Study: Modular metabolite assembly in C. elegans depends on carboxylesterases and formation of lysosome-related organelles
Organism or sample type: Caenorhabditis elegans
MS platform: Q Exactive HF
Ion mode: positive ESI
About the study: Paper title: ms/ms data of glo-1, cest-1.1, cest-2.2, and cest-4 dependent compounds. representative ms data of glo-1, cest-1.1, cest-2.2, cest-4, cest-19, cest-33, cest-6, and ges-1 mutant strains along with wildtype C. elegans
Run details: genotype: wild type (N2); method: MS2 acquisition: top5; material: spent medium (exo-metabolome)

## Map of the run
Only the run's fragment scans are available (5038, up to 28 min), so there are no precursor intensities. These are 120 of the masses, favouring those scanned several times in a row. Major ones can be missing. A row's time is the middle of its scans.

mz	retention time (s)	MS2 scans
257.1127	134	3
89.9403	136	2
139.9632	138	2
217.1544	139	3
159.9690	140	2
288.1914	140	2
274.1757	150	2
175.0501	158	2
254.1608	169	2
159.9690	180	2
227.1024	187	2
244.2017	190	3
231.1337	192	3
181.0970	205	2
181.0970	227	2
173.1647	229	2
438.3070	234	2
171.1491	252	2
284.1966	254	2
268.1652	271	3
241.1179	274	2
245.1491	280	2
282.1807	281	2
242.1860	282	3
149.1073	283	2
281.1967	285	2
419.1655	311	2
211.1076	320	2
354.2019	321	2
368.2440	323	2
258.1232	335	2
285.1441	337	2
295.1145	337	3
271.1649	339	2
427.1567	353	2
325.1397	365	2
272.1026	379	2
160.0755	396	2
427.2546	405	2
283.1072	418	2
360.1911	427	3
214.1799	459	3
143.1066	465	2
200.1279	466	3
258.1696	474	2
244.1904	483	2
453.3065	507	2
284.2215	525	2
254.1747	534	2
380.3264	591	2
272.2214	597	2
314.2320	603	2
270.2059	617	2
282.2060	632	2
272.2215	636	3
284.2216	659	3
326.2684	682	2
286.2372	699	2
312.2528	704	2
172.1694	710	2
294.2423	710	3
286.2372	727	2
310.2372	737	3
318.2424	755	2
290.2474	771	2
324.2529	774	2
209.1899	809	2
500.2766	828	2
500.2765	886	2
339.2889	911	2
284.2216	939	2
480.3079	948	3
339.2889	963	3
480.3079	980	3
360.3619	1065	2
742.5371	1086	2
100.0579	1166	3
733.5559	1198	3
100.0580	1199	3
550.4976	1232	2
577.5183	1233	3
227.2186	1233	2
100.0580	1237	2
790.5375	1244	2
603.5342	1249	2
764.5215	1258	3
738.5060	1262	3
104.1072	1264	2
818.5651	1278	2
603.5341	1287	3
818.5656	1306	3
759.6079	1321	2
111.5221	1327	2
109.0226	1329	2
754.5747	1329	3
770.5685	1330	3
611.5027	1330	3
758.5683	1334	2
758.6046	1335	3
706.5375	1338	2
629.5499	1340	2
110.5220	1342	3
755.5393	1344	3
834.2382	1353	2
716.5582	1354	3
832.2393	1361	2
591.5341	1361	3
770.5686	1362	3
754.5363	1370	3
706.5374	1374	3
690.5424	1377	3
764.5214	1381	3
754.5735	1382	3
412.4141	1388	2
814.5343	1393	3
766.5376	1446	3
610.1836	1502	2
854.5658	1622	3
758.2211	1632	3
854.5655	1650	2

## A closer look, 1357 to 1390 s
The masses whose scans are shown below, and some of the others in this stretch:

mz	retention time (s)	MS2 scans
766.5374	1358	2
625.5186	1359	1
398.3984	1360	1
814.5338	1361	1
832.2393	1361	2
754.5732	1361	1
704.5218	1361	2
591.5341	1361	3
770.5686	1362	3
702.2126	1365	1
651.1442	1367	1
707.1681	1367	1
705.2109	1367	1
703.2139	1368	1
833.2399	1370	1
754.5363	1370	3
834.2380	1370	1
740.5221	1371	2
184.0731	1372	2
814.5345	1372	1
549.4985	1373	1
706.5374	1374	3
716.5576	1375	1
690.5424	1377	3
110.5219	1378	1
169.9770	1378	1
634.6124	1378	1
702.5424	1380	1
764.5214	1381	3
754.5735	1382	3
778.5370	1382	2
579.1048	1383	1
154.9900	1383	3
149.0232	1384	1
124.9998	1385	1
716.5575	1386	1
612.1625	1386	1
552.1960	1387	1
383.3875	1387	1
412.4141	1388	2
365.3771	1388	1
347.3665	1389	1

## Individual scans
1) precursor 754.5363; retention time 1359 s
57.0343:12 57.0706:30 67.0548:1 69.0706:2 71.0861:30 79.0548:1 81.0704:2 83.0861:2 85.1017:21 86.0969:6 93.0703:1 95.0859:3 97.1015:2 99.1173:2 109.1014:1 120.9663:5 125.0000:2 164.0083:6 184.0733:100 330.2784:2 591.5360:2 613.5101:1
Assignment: Ion formula C40H78NNaO8P+; adduct and structure open. Likely class: Glycerophospholipids. Another ion of the same compound would help confirm this.
Annotated peaks:
  164.0083: C2H8NNaO4P+
  86.0969: C5H12N+
  85.1017: C6H13+
  71.0861: C5H11+
  57.0706: C4H9+
  57.0343: C3H5O+

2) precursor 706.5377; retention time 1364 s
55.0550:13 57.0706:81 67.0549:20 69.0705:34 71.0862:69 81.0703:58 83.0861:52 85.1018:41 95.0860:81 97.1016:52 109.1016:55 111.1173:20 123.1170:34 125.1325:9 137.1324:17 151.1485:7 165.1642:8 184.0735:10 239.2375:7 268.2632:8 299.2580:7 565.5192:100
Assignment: Ion formula C38H77NO8P+; adduct and structure open. Likely class: Glycerophospholipids.
Annotated peaks:
  565.5192: C36H69O4+ (loss of C2H8NO4P)
  299.2580: C18H35O3+
  239.2375: C16H31O+
  184.0735: C5H15NO4P+
  165.1642: C12H21+
  151.1485: C11H19+
  137.1324: C10H17+
  125.1325: C9H17+
  123.1170: C9H15+
  111.1173: C8H15+
  109.1016: C8H13+
  97.1016: C7H13+
  95.0860: C7H11+
  85.1018: C6H13+
  83.0861: C6H11+
  81.0703: C6H9+
  71.0862: C5H11+
  69.0705: C5H9+
  67.0549: C5H7+
  57.0706: C4H9+
  55.0550: C4H7+

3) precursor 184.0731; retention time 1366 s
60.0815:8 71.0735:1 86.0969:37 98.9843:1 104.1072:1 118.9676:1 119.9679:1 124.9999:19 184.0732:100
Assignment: Ion formula C5H15NO4P+; adduct and structure open. May be an in-source fragment.
Annotated peaks:
  184.0732: C5H15NO4P+ precursor
  124.9999: C2H6O4P+ (loss of C3H9N)
  86.0969: C5H12N+ (loss of H3PO4)
  60.0815: C3H10N+ (loss of C2H5O4P)

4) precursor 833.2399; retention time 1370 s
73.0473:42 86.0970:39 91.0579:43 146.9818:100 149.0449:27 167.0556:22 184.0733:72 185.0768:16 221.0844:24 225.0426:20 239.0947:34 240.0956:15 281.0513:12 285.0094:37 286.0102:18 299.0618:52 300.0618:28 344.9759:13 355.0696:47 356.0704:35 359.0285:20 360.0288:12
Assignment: Small ions: 149.0449 C5H9O5+, 86.0970 C5H12N+.

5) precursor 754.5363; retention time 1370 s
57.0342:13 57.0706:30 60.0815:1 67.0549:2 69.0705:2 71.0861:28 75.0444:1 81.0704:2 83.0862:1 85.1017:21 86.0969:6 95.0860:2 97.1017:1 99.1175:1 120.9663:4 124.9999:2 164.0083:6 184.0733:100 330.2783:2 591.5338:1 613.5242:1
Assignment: PC 34:4, C42H76NO8P, [M+H]+; phosphatidylcholine by its class-specific fragments. Only the total of carbons and double bonds is known.
Annotated peaks:
  184.0733: C5H15NO4P+
  86.0969: C5H12N+
  85.1017: C6H13+
  71.0861: C5H11+
  57.0706: C4H9+
  57.0342: C3H5O+

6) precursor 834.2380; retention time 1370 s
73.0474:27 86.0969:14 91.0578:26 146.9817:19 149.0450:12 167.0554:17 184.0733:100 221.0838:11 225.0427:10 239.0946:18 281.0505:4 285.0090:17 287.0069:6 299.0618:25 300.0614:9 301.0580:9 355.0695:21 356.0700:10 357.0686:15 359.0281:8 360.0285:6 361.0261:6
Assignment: Small ions: 149.0450 C5H9O5+, 86.0969 C5H12N+.

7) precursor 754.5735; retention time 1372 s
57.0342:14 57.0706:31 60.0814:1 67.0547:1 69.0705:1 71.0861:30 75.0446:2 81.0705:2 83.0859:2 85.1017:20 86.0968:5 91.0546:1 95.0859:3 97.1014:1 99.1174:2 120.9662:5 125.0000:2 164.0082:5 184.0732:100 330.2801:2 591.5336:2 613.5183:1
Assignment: Tentative composition C43H81NO7P+. This spectrum alone may not be enough to confirm it.
Annotated peaks:
  184.0732: C5H15NO4P+
  86.0968: C5H12N+
  85.1017: C6H13+
  71.0861: C5H11+
  57.0706: C4H9+
  57.0342: C3H5O+

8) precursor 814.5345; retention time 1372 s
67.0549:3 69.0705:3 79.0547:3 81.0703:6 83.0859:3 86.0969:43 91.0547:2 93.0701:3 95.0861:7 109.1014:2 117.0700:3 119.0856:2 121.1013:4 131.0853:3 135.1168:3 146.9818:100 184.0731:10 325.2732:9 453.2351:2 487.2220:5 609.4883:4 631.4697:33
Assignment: Ion C45H78NNaO8P+, likely [M+Na]+ of C45H78NO8P; structure open.
Annotated peaks:
  487.2220: C25H37NaO6P+
  325.2732: C18H38NaO3+
  146.9818: C2H5NaO4P+
  95.0861: C7H11+
  86.0969: C5H12N+
  81.0703: C6H9+

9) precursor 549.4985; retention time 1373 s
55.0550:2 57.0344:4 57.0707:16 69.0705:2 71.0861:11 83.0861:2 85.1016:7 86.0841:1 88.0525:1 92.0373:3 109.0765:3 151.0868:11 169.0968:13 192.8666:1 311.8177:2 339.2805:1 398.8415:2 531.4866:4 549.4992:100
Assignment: Small ions: 151.0868 C8H11N2O+, 109.0765 C6H9N2+, 85.1016 C6H13+, 83.0861 C6H11+, 71.0861 C5H11+, 69.0705 C5H9+.

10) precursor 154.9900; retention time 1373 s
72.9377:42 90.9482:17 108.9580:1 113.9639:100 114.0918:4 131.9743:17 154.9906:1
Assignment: Likely inorganic or metal-containing ion.

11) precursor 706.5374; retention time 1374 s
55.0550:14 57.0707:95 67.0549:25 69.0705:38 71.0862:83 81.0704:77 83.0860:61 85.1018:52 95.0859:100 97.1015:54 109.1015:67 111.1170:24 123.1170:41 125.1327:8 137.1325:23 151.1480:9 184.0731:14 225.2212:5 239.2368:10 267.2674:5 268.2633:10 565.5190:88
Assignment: Ion formula C38H77NO8P+; adduct and structure open.
Annotated peaks:
  565.5190: C36H69O4+ (loss of C2H8NO4P)
  239.2368: C16H31O+
  225.2212: C15H29O+
  184.0731: C5H15NO4P+
  151.1480: C11H19+
  137.1325: C10H17+
  125.1327: C9H17+
  123.1170: C9H15+
  111.1170: C8H15+
  109.1015: C8H13+
  97.1015: C7H13+
  95.0859: C7H11+
  85.1018: C6H13+
  83.0860: C6H11+
  81.0704: C6H9+
  71.0862: C5H11+
  69.0705: C5H9+
  67.0549: C5H7+
  57.0707: C4H9+
  55.0550: C4H7+

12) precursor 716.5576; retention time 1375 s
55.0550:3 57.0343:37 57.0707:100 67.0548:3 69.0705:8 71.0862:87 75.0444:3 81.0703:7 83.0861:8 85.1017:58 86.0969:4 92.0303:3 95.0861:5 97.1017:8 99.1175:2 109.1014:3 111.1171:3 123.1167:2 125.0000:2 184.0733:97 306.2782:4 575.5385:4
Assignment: [M+H]+ of PC O-32:2, C40H78NO7P (rule-based lipid annotation).
Annotated peaks:
  184.0733: C5H15NO4P+
  97.1017: C7H13+
  95.0861: C7H11+
  86.0969: C5H12N+
  85.1017: C6H13+
  83.0861: C6H11+
  81.0703: C6H9+
  71.0862: C5H11+
  69.0705: C5H9+
  57.0707: C4H9+
  57.0343: C3H5O+

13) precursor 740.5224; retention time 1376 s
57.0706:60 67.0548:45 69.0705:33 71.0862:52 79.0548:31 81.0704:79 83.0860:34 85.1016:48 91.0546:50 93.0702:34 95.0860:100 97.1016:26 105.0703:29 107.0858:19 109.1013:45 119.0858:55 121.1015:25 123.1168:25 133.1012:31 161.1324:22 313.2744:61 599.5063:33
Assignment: PE 36:4, C41H74NO8P, [M+H]+; phosphatidylethanolamine by its class-specific fragments.
Annotated peaks:
  599.5063: C39H67O4+ (loss of C2H8NO4P)
  313.2744: C19H37O3+
  161.1324: C12H17+
  133.1012: C10H13+
  123.1168: C9H15+
  121.1015: C9H13+
  119.0858: C9H11+
  109.1013: C8H13+
  107.0858: C8H11+
  105.0703: C8H9+
  97.1016: C7H13+
  95.0860: C7H11+
  93.0702: C7H9+
  91.0546: C7H7+
  85.1016: C6H13+
  83.0860: C6H11+
  81.0704: C6H9+
  79.0548: C6H7+
  71.0862: C5H11+
  69.0705: C5H9+
  67.0548: C5H7+
  57.0706: C4H9+

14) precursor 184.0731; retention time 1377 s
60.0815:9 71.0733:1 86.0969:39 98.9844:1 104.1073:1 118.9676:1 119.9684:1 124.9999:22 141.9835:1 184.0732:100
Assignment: Ion formula C5H15NO4P+; adduct and structure open. May be an in-source fragment.
Annotated peaks:
  184.0732: C5H15NO4P+ precursor
  124.9999: C2H6O4P+ (loss of C3H9N)
  86.0969: C5H12N+ (loss of H3PO4)
  60.0815: C3H10N+ (loss of C2H5O4P)

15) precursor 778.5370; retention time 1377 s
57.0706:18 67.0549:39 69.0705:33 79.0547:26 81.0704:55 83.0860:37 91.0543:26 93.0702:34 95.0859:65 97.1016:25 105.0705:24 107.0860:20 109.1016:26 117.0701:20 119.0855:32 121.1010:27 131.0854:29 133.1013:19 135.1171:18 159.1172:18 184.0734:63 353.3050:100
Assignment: Ion formula C44H77NO8P+; adduct and structure open. Likely class: Glycerophospholipids.
Annotated peaks:
  353.3050: C22H41O3+
  184.0734: C5H15NO4P+
  159.1172: C12H15+
  135.1171: C10H15+
  133.1013: C10H13+
  131.0854: C10H11+
  121.1010: C9H13+
  119.0855: C9H11+
  117.0701: C9H9+
  109.1016: C8H13+
  107.0860: C8H11+
  105.0705: C8H9+
  97.1016: C7H13+
  95.0859: C7H11+
  93.0702: C7H9+
  91.0543: C7H7+
  83.0860: C6H11+
  81.0704: C6H9+
  79.0547: C6H7+
  69.0705: C5H9+
  67.0549: C5H7+
  57.0706: C4H9+

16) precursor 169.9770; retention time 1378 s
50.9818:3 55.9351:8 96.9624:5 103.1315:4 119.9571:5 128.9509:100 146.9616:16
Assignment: Likely inorganic or metal-containing ion.

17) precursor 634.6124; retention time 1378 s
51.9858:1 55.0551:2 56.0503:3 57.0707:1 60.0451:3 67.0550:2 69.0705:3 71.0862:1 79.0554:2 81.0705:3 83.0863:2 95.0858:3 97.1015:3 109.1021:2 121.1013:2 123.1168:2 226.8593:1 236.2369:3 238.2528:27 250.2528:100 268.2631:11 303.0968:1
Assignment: Ion C41H80NO3+, likely [M+H]+ of C41H79NO3; structure open.
Annotated peaks:
  250.2528: C17H32N+
  238.2528: C16H32N+

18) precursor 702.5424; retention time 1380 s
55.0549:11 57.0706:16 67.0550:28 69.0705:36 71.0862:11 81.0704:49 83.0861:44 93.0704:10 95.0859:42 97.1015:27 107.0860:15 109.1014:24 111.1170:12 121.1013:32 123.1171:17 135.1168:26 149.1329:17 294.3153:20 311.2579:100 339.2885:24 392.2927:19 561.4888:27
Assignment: Ion formula C39H77NO7P+; adduct and structure open.
Annotated peaks:
  561.4888: C36H65O4+
  392.2927: C20H43NO4P+
  149.1329: C11H17+
  135.1168: C10H15+
  123.1171: C9H15+
  121.1013: C9H13+
  111.1170: C8H15+
  109.1014: C8H13+
  107.0860: C8H11+
  97.1015: C7H13+
  95.0859: C7H11+
  93.0704: C7H9+
  83.0861: C6H11+
  81.0704: C6H9+
  71.0862: C5H11+
  69.0705: C5H9+
  67.0550: C5H7+
  57.0706: C4H9+
  55.0549: C4H7+

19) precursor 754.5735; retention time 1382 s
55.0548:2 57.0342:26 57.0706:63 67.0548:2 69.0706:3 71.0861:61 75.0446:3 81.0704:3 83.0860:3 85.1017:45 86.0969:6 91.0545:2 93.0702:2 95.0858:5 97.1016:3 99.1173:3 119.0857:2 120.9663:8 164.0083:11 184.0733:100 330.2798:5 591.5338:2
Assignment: Precursor ion composition C43H81NO7P+; no structure assigned.
Annotated peaks:
  330.2798: C22H36NO+
  184.0733: C5H15NO4P+
  95.0858: C7H11+
  86.0969: C5H12N+
  85.1017: C6H13+
  71.0861: C5H11+
  57.0706: C4H9+
  57.0342: C3H5O+

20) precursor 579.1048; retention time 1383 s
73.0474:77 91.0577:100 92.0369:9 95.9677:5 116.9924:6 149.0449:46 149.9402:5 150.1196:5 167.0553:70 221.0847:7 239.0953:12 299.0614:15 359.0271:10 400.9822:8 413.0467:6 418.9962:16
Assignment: Likely siloxane background ion.

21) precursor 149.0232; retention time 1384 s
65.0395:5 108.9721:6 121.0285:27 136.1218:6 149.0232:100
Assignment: Ion formula C8H5O3+; adduct and structure open.
Annotated peaks:
  149.0232: C8H5O3+ precursor
  121.0285: C7H5O2+ (loss of CO)
  65.0395: C5H5+ (loss of C3O3)

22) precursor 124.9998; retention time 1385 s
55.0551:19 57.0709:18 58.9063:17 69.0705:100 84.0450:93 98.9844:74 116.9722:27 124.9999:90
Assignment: Likely inorganic or metal-containing ion.

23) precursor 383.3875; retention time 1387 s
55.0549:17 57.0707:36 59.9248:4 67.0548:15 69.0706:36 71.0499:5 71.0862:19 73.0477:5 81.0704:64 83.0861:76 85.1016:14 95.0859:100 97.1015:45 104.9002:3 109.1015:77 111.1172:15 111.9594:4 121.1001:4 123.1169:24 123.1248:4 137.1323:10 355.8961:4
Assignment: Ion C25H51O2+, likely [M+H]+ of C25H50O2; structure open.
Annotated peaks:
  137.1323: C10H17+
  123.1169: C9H15+
  111.1172: C8H15+
  109.1015: C8H13+
  97.1015: C7H13+
  95.0859: C7H11+
  85.1016: C6H13+
  83.0861: C6H11+
  81.0704: C6H9+
  71.0862: C5H11+
  71.0499: C4H7O+
  69.0706: C5H9+
  67.0548: C5H7+
  57.0707: C4H9+
  55.0549: C4H7+

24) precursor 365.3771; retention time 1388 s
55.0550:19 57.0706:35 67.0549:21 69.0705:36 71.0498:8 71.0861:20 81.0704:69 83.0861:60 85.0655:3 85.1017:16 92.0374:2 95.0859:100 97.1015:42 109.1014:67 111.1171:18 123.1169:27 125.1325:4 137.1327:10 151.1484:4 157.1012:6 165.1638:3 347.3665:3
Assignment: Comes out with scan 23, and together they fit one molecule, C25H50O2, as [M+H]+ there and [M+H-H2O]+ here. The ion is then C25H49O+.
Annotated peaks:
  151.1484: C11H19+
  137.1327: C10H17+
  123.1169: C9H15+
  111.1171: C8H15+
  109.1014: C8H13+
  97.1015: C7H13+
  95.0859: C7H11+
  85.1017: C6H13+
  83.0861: C6H11+
  81.0704: C6H9+
  71.0861: C5H11+
  71.0498: C4H7O+
  69.0705: C5H9+
  67.0549: C5H7+
  57.0706: C4H9+
  55.0550: C4H7+

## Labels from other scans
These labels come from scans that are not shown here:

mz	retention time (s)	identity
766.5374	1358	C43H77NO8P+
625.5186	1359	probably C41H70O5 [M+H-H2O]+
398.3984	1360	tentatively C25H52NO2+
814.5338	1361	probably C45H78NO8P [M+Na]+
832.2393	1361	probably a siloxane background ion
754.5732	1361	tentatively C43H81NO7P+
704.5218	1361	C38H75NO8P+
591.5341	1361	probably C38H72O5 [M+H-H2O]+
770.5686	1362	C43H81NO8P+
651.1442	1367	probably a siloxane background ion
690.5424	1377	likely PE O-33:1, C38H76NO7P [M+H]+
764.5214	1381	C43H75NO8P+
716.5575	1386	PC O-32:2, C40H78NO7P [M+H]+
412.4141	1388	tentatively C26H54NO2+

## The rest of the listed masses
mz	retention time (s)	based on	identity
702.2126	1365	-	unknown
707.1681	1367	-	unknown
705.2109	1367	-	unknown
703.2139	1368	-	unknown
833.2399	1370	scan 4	unknown
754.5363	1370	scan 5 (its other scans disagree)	PC 34:4, C42H76NO8P [M+H]+
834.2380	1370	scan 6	unknown
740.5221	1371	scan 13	PE 36:4, C41H74NO8P [M+H]+
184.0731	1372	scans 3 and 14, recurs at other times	C5H15NO4P+ (perhaps background, or a peak's tail)
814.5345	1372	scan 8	probably C45H78NO8P [M+Na]+
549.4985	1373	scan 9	unknown
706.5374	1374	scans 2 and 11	C38H77NO8P+
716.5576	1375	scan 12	PC O-32:2, C40H78NO7P [M+H]+
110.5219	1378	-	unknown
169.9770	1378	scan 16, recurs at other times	probably an inorganic or metal-containing ion (perhaps background, or a peak's tail)
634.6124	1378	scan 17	probably C41H79NO3 [M+H]+
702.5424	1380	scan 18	C39H77NO7P+
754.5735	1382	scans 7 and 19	tentatively C43H81NO7P+
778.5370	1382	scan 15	C44H77NO8P+
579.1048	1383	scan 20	probably a siloxane background ion
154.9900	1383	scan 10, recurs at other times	probably an inorganic or metal-containing ion (perhaps background, or a peak's tail)
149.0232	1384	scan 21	C8H5O3+
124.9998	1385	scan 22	probably an inorganic or metal-containing ion
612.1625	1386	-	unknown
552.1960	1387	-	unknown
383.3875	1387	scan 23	probably C25H50O2 [M+H]+
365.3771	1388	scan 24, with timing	probably [M+H-H2O]+ of the molecule that gives 383.3875 (C25H50O2)
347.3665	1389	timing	probably [M+H-2H2O]+ of the molecule that gives 383.3875 (C25H50O2)

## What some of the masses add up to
- At 1387 s, 3 masses probably come from one molecule, C25H50O2: 383.3875 [M+H]+, 365.3771 [M+H-H2O]+ and 347.3665 [M+H-2H2O]+.